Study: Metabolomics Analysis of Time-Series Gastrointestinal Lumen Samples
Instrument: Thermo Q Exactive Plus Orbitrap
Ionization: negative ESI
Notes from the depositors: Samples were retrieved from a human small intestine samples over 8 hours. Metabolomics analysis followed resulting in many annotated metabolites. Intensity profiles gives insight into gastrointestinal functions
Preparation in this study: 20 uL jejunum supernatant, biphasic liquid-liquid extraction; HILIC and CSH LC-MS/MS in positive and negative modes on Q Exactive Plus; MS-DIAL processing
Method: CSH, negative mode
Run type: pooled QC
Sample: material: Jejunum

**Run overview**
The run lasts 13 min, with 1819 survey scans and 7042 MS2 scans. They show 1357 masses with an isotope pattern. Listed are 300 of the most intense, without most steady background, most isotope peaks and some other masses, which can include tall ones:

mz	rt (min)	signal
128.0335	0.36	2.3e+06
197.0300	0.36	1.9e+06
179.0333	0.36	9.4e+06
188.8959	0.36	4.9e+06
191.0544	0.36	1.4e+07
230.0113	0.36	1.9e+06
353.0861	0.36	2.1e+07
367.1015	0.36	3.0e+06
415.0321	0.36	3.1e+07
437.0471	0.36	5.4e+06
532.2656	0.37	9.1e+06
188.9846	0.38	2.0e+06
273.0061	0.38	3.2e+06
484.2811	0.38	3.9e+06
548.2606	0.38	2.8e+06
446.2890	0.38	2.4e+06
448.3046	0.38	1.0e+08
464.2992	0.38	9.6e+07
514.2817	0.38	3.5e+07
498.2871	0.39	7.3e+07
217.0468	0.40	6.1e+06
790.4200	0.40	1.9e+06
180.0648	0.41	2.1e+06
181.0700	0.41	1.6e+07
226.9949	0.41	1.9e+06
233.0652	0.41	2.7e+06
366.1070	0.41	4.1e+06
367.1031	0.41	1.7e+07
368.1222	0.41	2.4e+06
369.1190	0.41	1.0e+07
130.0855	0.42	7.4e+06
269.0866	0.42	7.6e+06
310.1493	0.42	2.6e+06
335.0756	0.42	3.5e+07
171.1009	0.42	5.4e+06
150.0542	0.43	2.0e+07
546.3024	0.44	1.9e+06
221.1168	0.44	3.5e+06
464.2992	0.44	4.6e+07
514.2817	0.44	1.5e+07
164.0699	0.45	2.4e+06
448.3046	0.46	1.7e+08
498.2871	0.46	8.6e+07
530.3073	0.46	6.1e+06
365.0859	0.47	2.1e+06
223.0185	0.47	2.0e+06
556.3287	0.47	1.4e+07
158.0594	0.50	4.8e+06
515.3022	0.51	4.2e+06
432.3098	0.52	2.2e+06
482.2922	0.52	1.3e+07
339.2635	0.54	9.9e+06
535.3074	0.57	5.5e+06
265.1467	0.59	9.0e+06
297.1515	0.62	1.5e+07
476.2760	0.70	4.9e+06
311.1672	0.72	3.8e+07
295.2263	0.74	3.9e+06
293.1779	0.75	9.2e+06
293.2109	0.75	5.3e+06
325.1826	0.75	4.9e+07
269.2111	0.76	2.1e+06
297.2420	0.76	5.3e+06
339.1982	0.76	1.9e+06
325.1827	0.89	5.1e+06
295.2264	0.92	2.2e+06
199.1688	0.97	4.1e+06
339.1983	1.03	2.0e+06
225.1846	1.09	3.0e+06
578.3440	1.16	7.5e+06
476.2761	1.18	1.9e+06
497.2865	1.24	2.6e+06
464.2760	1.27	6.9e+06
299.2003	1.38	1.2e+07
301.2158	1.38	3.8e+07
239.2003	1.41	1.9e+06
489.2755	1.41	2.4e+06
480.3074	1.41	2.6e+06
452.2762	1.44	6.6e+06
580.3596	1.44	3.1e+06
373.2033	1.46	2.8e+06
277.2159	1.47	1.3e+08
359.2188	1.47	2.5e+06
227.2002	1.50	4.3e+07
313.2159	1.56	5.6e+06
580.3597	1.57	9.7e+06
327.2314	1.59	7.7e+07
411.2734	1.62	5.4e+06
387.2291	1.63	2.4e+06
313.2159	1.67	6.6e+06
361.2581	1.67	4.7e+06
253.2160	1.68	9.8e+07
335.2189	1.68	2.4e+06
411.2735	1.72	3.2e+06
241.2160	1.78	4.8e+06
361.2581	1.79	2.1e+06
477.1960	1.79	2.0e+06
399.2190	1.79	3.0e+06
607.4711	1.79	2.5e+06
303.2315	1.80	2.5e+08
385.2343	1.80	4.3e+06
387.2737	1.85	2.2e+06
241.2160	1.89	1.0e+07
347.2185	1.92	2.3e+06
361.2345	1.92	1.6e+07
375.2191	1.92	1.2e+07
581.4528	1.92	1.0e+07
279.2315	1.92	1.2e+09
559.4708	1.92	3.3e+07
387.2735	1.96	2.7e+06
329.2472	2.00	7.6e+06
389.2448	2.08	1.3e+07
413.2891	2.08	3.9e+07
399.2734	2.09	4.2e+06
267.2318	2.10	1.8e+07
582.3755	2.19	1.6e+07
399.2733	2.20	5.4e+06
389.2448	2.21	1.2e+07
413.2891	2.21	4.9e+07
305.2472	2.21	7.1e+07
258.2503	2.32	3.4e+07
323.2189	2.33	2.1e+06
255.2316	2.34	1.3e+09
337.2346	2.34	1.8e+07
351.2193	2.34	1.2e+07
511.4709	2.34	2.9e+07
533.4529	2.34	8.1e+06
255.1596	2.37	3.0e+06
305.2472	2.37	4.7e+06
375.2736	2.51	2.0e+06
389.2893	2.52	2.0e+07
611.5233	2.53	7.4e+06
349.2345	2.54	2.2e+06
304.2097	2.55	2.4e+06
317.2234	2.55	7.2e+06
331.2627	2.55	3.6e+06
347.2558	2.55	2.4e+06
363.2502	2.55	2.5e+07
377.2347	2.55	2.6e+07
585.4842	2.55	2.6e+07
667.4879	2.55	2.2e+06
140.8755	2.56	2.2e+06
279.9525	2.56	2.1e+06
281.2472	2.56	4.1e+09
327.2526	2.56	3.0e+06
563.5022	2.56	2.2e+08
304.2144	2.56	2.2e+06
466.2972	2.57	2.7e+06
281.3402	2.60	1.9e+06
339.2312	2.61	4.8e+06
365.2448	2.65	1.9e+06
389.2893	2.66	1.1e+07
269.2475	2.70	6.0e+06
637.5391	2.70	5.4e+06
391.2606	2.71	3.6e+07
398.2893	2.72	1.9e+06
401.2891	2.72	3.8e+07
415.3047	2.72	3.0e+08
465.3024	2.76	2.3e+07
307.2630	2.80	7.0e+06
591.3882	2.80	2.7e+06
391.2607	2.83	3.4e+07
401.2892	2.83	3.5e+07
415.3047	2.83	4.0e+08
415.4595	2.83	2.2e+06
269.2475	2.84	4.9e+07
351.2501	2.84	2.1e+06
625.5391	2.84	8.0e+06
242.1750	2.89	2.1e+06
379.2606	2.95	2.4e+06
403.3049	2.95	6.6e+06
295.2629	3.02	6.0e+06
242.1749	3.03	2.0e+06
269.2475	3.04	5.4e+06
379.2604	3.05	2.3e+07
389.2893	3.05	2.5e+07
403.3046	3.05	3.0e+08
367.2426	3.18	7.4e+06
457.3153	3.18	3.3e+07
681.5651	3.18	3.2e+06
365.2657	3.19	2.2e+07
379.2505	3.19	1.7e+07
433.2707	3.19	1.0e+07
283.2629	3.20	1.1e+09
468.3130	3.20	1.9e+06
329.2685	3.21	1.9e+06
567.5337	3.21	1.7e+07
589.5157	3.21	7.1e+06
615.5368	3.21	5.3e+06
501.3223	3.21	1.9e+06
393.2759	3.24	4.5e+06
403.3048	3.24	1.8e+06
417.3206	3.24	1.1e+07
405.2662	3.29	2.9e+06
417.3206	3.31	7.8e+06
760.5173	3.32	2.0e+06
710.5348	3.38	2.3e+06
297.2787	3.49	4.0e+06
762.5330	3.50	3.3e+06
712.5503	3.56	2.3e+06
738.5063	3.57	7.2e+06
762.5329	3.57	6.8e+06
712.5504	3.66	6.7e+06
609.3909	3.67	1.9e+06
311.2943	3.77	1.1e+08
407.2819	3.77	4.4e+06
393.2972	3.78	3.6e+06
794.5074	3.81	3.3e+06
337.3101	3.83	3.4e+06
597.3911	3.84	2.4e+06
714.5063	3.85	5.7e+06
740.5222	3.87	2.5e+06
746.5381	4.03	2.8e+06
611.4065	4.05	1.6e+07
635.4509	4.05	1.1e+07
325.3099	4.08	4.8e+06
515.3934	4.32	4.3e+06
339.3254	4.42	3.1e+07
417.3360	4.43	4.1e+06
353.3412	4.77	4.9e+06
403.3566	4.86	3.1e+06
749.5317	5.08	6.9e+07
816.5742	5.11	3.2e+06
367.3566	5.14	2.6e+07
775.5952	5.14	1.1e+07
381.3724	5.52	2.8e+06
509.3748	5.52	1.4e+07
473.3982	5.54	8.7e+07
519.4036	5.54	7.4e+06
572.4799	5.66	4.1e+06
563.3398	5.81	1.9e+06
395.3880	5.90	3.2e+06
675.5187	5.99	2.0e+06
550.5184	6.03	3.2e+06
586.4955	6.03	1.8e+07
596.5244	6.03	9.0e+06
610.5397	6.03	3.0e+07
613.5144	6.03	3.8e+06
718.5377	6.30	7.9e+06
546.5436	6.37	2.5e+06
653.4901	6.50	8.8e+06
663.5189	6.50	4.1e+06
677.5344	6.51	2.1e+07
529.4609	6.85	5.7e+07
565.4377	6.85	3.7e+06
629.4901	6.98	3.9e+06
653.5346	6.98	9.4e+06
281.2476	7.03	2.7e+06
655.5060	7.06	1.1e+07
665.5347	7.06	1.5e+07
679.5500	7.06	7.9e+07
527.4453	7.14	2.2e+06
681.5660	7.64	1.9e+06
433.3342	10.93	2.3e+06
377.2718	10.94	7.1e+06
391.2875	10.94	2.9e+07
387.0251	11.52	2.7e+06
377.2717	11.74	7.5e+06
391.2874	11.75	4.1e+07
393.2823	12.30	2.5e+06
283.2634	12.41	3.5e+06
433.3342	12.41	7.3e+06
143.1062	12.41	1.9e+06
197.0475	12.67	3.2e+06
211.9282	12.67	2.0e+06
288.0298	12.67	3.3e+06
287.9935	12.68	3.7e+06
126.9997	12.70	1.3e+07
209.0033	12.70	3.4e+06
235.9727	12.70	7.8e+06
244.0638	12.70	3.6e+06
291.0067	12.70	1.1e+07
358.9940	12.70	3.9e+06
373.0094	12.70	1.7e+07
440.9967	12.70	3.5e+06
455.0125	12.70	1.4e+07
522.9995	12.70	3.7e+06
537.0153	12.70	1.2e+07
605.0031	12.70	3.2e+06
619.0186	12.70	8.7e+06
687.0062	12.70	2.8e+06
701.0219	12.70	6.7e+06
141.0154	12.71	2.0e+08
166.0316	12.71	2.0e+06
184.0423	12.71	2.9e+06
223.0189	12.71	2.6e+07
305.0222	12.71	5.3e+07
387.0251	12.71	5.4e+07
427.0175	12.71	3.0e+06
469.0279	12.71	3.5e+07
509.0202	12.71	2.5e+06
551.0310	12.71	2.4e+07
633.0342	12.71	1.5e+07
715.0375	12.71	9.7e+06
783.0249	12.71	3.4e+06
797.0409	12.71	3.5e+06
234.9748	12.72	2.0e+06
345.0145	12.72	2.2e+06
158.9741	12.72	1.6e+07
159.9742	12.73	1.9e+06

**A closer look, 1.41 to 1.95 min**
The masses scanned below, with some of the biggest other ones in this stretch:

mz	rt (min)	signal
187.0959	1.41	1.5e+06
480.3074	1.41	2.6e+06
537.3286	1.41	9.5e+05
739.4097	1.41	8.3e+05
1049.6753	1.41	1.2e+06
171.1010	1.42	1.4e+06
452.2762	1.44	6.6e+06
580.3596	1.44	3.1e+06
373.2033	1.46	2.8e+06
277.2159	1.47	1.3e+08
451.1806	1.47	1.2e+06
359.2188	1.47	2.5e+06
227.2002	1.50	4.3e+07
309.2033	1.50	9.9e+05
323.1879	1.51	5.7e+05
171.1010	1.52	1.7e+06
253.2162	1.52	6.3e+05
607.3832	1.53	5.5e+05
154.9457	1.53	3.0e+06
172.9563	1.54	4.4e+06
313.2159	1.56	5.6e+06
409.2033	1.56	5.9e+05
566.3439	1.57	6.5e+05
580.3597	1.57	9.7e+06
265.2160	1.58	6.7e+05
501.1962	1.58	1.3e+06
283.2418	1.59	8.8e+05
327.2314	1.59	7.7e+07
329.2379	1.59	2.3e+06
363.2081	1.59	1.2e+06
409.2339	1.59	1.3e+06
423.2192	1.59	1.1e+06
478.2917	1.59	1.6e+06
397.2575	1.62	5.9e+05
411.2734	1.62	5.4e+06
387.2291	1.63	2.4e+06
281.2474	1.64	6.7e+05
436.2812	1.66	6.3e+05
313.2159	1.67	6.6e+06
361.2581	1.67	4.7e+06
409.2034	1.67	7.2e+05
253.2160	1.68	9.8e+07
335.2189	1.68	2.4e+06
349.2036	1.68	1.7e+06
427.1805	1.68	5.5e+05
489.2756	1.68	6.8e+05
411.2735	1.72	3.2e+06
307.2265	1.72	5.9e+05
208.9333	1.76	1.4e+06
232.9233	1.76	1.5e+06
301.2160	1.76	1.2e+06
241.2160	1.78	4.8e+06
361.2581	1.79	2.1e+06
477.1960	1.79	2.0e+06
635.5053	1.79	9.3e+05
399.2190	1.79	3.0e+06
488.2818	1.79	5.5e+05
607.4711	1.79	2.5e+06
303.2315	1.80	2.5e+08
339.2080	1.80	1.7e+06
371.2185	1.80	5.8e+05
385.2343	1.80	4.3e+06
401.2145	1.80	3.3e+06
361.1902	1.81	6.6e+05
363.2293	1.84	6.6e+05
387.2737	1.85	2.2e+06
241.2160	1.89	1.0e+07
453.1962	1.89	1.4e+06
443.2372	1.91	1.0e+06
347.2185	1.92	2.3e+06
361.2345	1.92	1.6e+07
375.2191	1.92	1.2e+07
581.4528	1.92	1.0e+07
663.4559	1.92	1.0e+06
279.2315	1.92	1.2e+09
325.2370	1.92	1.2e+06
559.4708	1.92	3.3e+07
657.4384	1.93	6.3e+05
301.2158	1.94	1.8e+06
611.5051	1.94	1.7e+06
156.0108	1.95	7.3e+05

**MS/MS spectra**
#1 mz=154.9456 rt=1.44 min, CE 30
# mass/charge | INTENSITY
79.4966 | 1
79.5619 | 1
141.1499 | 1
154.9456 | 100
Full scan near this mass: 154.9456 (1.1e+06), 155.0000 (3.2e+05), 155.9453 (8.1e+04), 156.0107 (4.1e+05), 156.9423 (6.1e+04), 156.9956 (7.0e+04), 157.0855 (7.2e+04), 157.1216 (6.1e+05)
Ion formula probably C7HCl2-. May be an in-source fragment.

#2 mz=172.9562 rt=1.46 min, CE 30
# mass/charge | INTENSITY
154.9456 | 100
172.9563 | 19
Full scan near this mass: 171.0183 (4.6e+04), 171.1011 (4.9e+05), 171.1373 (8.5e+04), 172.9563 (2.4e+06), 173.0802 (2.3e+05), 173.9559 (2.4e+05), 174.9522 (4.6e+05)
Composition C7H3Cl2O-; not identified further. May be an in-source fragment.

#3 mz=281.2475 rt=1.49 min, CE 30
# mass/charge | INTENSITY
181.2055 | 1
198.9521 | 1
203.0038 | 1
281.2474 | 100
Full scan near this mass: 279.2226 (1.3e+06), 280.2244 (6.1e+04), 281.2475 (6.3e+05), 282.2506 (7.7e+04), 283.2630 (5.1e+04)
Ion formula probably C18H33O2-.

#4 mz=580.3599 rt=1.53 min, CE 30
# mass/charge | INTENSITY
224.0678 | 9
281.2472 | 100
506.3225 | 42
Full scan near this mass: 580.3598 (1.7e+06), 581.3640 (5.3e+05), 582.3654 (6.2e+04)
Composition C28H55NO9P-; not identified further. Likely class: Glycerophospholipids.
Peak assignments:
- m/z 224.0678 C7H15NO5P-
- m/z 281.2472 C18H33O2-
- m/z 506.3225 C25H49NO7P- (C3H6O2 lost)

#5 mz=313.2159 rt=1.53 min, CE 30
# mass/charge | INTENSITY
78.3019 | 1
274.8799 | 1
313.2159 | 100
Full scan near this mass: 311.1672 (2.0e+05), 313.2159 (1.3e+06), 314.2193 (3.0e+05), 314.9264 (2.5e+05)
Ion formula probably C21H29O2-. A better scan would help confirm this.

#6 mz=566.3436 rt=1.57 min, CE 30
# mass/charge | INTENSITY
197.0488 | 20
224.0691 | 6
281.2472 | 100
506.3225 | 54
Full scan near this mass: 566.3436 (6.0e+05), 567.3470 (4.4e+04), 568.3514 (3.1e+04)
Lipid: LPC 18:1 (C26H52NO7P, [M+HCOO]-).
Peak assignments:
- m/z 281.2472 C18H33O2-
- m/z 506.3225 C25H49NO7P- (C2H4O2 lost)

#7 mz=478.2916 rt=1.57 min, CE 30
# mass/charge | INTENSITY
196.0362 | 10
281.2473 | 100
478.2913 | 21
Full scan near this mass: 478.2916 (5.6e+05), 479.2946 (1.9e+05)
LPE 18:1, C23H46NO7P, [M-H]-; lysophosphatidylethanolamine by its class-specific fragments. Double-bond position and branching are not determined.
Peak assignments:
- m/z 196.0362 C5H11NO5P-
- m/z 281.2473 C18H33O2- (C5H12NO5P lost)
- m/z 478.2913 C23H45NO7P- precursor

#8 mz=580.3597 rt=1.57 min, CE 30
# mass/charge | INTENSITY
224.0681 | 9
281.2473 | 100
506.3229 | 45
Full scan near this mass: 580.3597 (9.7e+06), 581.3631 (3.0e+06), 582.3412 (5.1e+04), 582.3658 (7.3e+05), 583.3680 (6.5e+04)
Appears at about the same time as scan 6, and together they fit one molecule, C26H52NO7P, as [M+HCOO]- there and [M+CH3COO]- here. Tentatively the lipid LPC 18:1 (C26H52NO7P, [M+CH3COO]-).
Peak assignments:
- m/z 224.0681 C7H15NO5P-
- m/z 281.2473 C18H33O2-
- m/z 506.3229 C25H49NO7P- (C3H6O2 lost)

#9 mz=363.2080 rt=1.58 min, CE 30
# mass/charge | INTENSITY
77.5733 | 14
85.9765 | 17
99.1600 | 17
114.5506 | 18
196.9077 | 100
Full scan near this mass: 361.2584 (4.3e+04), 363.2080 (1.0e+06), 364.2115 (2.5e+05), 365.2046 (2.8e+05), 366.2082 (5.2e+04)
Composition C22H32ClO2-; not identified further. Another ion of the same compound would help confirm this. Much of the strong signal is not assigned to this ion.

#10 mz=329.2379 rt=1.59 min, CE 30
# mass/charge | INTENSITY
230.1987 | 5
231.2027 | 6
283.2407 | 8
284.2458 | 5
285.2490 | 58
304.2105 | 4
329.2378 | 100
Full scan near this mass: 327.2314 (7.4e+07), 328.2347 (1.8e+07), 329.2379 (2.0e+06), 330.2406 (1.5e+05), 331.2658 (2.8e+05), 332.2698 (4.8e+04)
Ion formula probably C22H31O2-. The selected precursor is its M+2 isotope peak.

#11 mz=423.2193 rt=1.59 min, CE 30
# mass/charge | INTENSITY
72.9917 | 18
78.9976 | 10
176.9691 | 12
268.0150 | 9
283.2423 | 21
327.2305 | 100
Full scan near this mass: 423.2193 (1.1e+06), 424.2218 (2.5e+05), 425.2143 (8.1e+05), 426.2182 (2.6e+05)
Candidate ion formulas, none certain: C23H35O5S- 0.09.

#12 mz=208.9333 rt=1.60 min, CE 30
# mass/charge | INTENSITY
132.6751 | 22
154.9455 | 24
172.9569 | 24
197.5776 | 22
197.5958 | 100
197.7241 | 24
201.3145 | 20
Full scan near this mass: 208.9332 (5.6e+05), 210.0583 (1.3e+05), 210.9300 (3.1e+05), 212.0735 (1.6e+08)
Composition C7H4Cl3O-; not identified further. A better scan would help confirm this. Much of the strong signal is not assigned to this ion.

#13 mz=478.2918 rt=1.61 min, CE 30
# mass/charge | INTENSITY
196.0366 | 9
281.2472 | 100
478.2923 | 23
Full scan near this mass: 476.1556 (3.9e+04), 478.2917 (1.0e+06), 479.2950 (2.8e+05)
Tentatively the lipid LPE 18:1 (C23H46NO7P, [M-H]-).
Peak assignments:
- m/z 196.0366 C5H11NO5P-
- m/z 281.2472 C18H33O2- (C5H12NO5P lost)
- m/z 478.2923 C23H45NO7P- precursor

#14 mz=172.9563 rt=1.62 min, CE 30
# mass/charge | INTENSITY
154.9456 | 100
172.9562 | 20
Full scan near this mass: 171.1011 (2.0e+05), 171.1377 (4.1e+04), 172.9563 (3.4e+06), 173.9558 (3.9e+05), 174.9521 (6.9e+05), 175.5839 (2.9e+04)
Composition C7H3Cl2O-; not identified further. May be an in-source fragment.

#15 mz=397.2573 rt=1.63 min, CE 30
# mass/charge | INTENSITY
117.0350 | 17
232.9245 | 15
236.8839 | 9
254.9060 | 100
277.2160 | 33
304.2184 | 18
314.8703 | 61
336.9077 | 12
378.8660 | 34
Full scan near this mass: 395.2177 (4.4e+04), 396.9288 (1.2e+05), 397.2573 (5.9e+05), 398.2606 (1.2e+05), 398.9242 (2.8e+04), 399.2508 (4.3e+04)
Ion formula probably C22H37O6-. A better scan would help confirm this. Much of the strong signal is not assigned to this ion.

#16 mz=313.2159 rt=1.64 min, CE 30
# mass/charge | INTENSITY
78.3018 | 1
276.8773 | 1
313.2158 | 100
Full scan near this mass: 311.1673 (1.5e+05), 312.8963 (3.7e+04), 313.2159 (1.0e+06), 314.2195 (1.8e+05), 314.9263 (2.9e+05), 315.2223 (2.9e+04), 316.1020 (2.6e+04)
Ion formula probably C21H29O2-. A better scan would help confirm this.

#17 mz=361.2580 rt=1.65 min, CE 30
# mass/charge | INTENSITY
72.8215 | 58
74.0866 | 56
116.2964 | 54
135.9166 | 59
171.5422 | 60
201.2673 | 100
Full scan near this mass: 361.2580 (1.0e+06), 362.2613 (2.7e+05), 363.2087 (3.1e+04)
Ion formula probably C19H37O6-. A better scan would help confirm this. Much of the strong signal is not assigned to this ion.

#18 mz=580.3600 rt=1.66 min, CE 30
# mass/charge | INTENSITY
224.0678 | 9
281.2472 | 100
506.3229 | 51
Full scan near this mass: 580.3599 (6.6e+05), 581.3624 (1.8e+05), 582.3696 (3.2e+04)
Comes out with scan 6, and the two masses fit one molecule, C26H52NO7P, as [M+HCOO]- there and [M+CH3COO]- here. That would make the ion C28H55NO9P-.
Peak assignments:
- m/z 224.0678 C7H15NO5P-
- m/z 281.2472 C18H33O2-
- m/z 506.3229 C25H49NO7P- (C3H6O2 lost)

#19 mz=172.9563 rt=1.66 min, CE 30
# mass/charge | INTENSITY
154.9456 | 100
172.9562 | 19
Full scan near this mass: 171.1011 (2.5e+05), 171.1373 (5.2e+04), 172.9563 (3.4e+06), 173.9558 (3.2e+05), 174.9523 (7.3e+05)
Composition C7H3Cl2O-; not identified further. May be an in-source fragment.

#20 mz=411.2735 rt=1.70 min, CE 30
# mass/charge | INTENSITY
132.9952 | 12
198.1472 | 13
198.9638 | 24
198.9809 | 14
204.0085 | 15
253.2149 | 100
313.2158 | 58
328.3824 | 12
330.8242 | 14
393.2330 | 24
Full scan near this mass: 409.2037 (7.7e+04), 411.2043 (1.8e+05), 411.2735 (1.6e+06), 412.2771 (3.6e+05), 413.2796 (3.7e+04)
Ion formula probably C23H39O6-.
Peak assignments:
- m/z 253.2149 C16H29O2- (C7H10O4 lost)
- m/z 313.2158 C21H29O2-

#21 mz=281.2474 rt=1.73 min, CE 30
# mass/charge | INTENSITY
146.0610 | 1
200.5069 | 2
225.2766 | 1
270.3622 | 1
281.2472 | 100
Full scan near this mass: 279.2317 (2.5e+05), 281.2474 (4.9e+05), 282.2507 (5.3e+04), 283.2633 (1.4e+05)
Ion formula probably C18H33O2-. A better scan would help confirm this.

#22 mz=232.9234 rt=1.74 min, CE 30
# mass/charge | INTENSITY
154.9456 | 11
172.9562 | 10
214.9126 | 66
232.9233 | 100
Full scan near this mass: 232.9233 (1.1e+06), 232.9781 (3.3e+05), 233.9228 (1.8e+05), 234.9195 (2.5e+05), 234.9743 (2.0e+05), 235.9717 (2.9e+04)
Likely inorganic or metal-containing ion.

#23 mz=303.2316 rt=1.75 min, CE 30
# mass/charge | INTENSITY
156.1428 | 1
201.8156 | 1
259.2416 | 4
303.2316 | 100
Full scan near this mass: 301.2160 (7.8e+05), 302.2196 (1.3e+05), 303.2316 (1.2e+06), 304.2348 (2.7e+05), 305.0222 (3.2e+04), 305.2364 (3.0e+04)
Likely formula C20H32O2 ([M-H]-, ion C20H31O2-).
Peak assignments:
- m/z 259.2416 C19H31- (CO2 lost)
- m/z 303.2316 C20H31O2- precursor

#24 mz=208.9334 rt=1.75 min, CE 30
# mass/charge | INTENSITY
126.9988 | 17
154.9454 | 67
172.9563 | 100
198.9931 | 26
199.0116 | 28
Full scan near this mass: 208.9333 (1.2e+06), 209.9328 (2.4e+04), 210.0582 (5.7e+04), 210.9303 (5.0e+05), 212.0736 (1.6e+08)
Likely inorganic or metal-containing ion.

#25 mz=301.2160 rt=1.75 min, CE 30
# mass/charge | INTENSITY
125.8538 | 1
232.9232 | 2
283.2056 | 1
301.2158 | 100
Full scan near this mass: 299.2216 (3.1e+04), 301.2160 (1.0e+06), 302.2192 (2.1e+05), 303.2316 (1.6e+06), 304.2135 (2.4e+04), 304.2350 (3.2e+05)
Ion formula probably C20H29O2-.

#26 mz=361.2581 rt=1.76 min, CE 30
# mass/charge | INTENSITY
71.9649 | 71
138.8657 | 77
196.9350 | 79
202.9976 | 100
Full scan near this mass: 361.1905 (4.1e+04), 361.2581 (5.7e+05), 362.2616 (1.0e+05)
Ion formula probably C19H37O6-. Much of the strong signal is not assigned to this ion.

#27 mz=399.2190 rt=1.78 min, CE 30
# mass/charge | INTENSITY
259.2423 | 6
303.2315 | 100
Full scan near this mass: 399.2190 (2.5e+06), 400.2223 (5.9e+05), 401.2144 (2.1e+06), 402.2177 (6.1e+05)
Candidate ion formulas, none certain: C21H35O5S- 0.09.

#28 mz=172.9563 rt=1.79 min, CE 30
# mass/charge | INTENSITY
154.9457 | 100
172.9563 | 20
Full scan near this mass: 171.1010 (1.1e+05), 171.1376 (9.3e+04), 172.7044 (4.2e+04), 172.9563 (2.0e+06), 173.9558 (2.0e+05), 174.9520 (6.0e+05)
Composition C7H3Cl2O-; not identified further. May be an in-source fragment.

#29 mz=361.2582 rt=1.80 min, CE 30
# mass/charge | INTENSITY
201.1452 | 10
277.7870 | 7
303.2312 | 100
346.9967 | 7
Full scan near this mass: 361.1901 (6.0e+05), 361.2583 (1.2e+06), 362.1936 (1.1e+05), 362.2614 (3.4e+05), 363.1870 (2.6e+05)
Ion formula probably C19H37O6-. A better scan would help confirm this.

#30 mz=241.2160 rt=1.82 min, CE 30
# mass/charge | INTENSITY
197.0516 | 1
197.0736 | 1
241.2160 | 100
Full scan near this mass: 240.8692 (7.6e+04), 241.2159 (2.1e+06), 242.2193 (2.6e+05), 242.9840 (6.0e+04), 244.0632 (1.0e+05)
Ion formula probably C15H29O2-. A better scan would help confirm this.

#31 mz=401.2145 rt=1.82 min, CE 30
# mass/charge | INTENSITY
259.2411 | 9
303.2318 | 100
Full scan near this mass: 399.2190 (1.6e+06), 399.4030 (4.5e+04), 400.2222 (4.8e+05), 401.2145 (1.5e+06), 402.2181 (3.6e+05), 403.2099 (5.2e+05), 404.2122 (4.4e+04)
Candidate ion formulas, none certain: C24H33O3S- 0.31.

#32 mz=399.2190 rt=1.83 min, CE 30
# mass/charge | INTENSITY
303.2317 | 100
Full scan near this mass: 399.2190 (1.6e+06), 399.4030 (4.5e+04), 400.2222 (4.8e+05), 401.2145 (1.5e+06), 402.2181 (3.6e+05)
Candidate ion formulas, none certain: C21H35O5S- 0.20.

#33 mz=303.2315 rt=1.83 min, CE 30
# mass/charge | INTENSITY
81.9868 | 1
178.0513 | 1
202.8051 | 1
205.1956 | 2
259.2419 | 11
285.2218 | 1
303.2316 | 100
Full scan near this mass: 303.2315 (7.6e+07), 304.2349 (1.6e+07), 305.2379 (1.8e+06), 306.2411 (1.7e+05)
Composition C20H31O2-; not identified further. Likely class: Fatty Acyls.
Peak assignments:
- m/z 205.1956 C15H25- (C5H6O2 lost)
- m/z 259.2419 C19H31- (CO2 lost)
- m/z 285.2218 C20H29O- (H2O lost)
- m/z 303.2316 C20H31O2- precursor

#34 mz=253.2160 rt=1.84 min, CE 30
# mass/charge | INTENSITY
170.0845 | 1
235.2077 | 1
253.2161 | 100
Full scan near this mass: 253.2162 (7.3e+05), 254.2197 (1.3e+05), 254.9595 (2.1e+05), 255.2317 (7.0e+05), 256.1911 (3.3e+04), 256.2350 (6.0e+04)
Composition C16H29O2-; not identified further. A better scan would help confirm this.

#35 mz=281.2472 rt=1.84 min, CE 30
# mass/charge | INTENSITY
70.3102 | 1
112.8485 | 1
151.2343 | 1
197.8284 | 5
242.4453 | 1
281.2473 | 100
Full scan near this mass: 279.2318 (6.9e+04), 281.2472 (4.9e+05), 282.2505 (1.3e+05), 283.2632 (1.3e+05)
Ion formula probably C18H33O2-. A better scan would help confirm this.

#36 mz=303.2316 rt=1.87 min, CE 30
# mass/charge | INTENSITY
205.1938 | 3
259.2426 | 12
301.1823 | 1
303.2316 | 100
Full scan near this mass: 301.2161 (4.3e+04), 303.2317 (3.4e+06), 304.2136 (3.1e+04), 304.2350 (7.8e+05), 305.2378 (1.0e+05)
Likely formula C20H32O2 ([M-H]-, ion C20H31O2-). Likely class: Fatty Acyls.
Peak assignments:
- m/z 259.2426 C19H31- (CO2 lost)
- m/z 303.2316 C20H31O2- precursor

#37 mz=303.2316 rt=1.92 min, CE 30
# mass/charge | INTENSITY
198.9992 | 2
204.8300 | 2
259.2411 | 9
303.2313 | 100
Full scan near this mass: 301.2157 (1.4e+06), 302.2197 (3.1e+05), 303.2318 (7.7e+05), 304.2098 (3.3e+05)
Likely formula C20H32O2 ([M-H]-, ion C20H31O2-).
Peak assignments:
- m/z 259.2411 C19H31- (CO2 lost)
- m/z 303.2313 C20H31O2- precursor

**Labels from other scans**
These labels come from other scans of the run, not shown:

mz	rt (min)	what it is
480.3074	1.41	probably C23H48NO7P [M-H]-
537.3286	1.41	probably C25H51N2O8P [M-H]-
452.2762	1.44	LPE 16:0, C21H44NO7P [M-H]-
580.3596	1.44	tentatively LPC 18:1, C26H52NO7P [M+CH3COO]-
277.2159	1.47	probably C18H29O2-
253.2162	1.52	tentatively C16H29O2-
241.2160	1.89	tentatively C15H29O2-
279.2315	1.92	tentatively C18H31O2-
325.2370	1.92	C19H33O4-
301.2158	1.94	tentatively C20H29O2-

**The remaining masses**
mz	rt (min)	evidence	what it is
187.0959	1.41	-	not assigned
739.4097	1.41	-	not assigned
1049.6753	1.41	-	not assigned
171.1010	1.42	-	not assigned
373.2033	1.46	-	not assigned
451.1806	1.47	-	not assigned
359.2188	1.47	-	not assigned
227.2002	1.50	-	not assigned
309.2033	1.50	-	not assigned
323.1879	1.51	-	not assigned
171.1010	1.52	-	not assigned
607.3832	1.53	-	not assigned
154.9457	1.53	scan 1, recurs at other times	tentatively C7HCl2- (perhaps background, or a peak's tail)
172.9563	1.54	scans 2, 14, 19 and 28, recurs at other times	probably C7H3Cl2O- (perhaps background, or a peak's tail)
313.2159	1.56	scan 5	tentatively C21H29O2-
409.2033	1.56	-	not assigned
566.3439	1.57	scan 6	LPC 18:1, C26H52NO7P [M+HCOO]-
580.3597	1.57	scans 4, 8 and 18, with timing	probably [M+CH3COO]- of the molecule that gives 566.3439 (LPC 18:1)
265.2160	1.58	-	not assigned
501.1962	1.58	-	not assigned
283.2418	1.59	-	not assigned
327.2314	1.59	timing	probably [M-H]- of the molecule that gives 363.2081 (C22H32O2)
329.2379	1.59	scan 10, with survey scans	probably an isotope peak of 327.2314
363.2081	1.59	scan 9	probably C22H32ClO2- (the spectrum may be mixed), which with 327.2314 and 409.2339 fits [M+Cl]- of C22H32O2
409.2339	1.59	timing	probably [M-H+CH3COONa]- of the molecule that gives 363.2081 (C22H32O2)
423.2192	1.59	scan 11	not assigned
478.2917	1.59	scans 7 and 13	LPE 18:1, C23H46NO7P [M-H]-
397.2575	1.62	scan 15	tentatively C22H37O6- (the spectrum may be mixed), which with 411.2734 and 387.2291 fits [M+HCOO]- of C21H36O4
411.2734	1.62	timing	probably [M+CH3COO]- of the molecule that gives 397.2575 (tentatively C21H36O4)
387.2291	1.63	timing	probably [M+Cl]- of the molecule that gives 397.2575 (tentatively C21H36O4)
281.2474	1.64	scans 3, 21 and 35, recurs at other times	tentatively C18H33O2- (perhaps background, or a peak's tail)
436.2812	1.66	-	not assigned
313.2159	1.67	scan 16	tentatively C21H29O2-
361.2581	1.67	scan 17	tentatively C19H37O6- (the spectrum may be mixed)
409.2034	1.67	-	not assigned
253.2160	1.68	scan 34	probably C16H29O2-
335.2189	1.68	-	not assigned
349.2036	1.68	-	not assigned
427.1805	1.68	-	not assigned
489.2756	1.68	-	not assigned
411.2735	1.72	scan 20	tentatively C23H39O6-
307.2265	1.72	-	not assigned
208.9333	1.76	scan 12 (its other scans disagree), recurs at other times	probably C7H4Cl3O- (the spectrum may be mixed) (perhaps background, or a peak's tail)
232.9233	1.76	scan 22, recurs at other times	probably an inorganic or metal-containing ion (perhaps background, or a peak's tail)
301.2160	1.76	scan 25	tentatively C20H29O2-
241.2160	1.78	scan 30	tentatively C15H29O2-
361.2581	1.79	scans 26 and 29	tentatively C19H37O6- (the spectrum may be mixed)
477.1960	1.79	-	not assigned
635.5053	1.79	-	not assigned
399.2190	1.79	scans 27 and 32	not assigned
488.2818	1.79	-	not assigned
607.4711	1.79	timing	probably [2M-H]- of the molecule that gives 303.2315 (C20H32O2)
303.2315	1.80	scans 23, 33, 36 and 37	probably C20H32O2 [M-H]-
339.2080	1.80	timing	probably [M+Cl]- of the molecule that gives 303.2315 (C20H32O2)
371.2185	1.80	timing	probably [M-H+HCOONa]- of the molecule that gives 303.2315 (C20H32O2)
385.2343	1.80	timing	probably [M-H+CH3COONa]- of the molecule that gives 303.2315 (C20H32O2)
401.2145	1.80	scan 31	not assigned
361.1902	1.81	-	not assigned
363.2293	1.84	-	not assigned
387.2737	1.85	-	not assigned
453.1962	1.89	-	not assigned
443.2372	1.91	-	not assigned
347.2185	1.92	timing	probably [M-H+HCOONa]- of the molecule that gives 279.2315 (tentatively C18H32O2)
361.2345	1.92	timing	probably [M-H+CH3COONa]- of the molecule that gives 279.2315 (tentatively C18H32O2)
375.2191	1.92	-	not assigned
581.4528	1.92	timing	probably [2M+Na-2H]- of the molecule that gives 279.2315 (tentatively C18H32O2)
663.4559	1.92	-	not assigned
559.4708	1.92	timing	probably [2M-H]- of the molecule that gives 279.2315 (tentatively C18H32O2)
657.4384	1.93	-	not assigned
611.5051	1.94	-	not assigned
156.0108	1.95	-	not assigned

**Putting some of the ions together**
- At 1.57 min, 2 masses probably come from one molecule, LPC 18:1 (C26H52NO7P): 566.3439 [M+HCOO]- and 580.3597 [M+CH3COO]-.
- At 1.59 min, 3 masses probably come from one molecule, C22H32O2: 363.2081 [M+Cl]-, 327.2314 [M-H]- and 409.2339 [M-H+CH3COONa]-.
- At 1.62 min, 3 masses probably come from one molecule, C21H36O4: 397.2575 [M+HCOO]-, 411.2734 [M+CH3COO]- and 387.2291 [M+Cl]-.
- At 1.80 min, 5 masses probably come from one molecule, C20H32O2: 303.2315 [M-H]-, 339.2080 [M+Cl]-, 371.2185 [M-H+HCOONa]-, 385.2343 [M-H+CH3COONa]- and 607.4711 [2M-H]-.
- At 1.92 min, 5 masses probably come from one molecule, C18H32O2: 279.2315 [M-H]-, 347.2185 [M-H+HCOONa]-, 361.2345 [M-H+CH3COONa]-, 559.4708 [2M-H]- and 581.4528 [2M+Na-2H]-.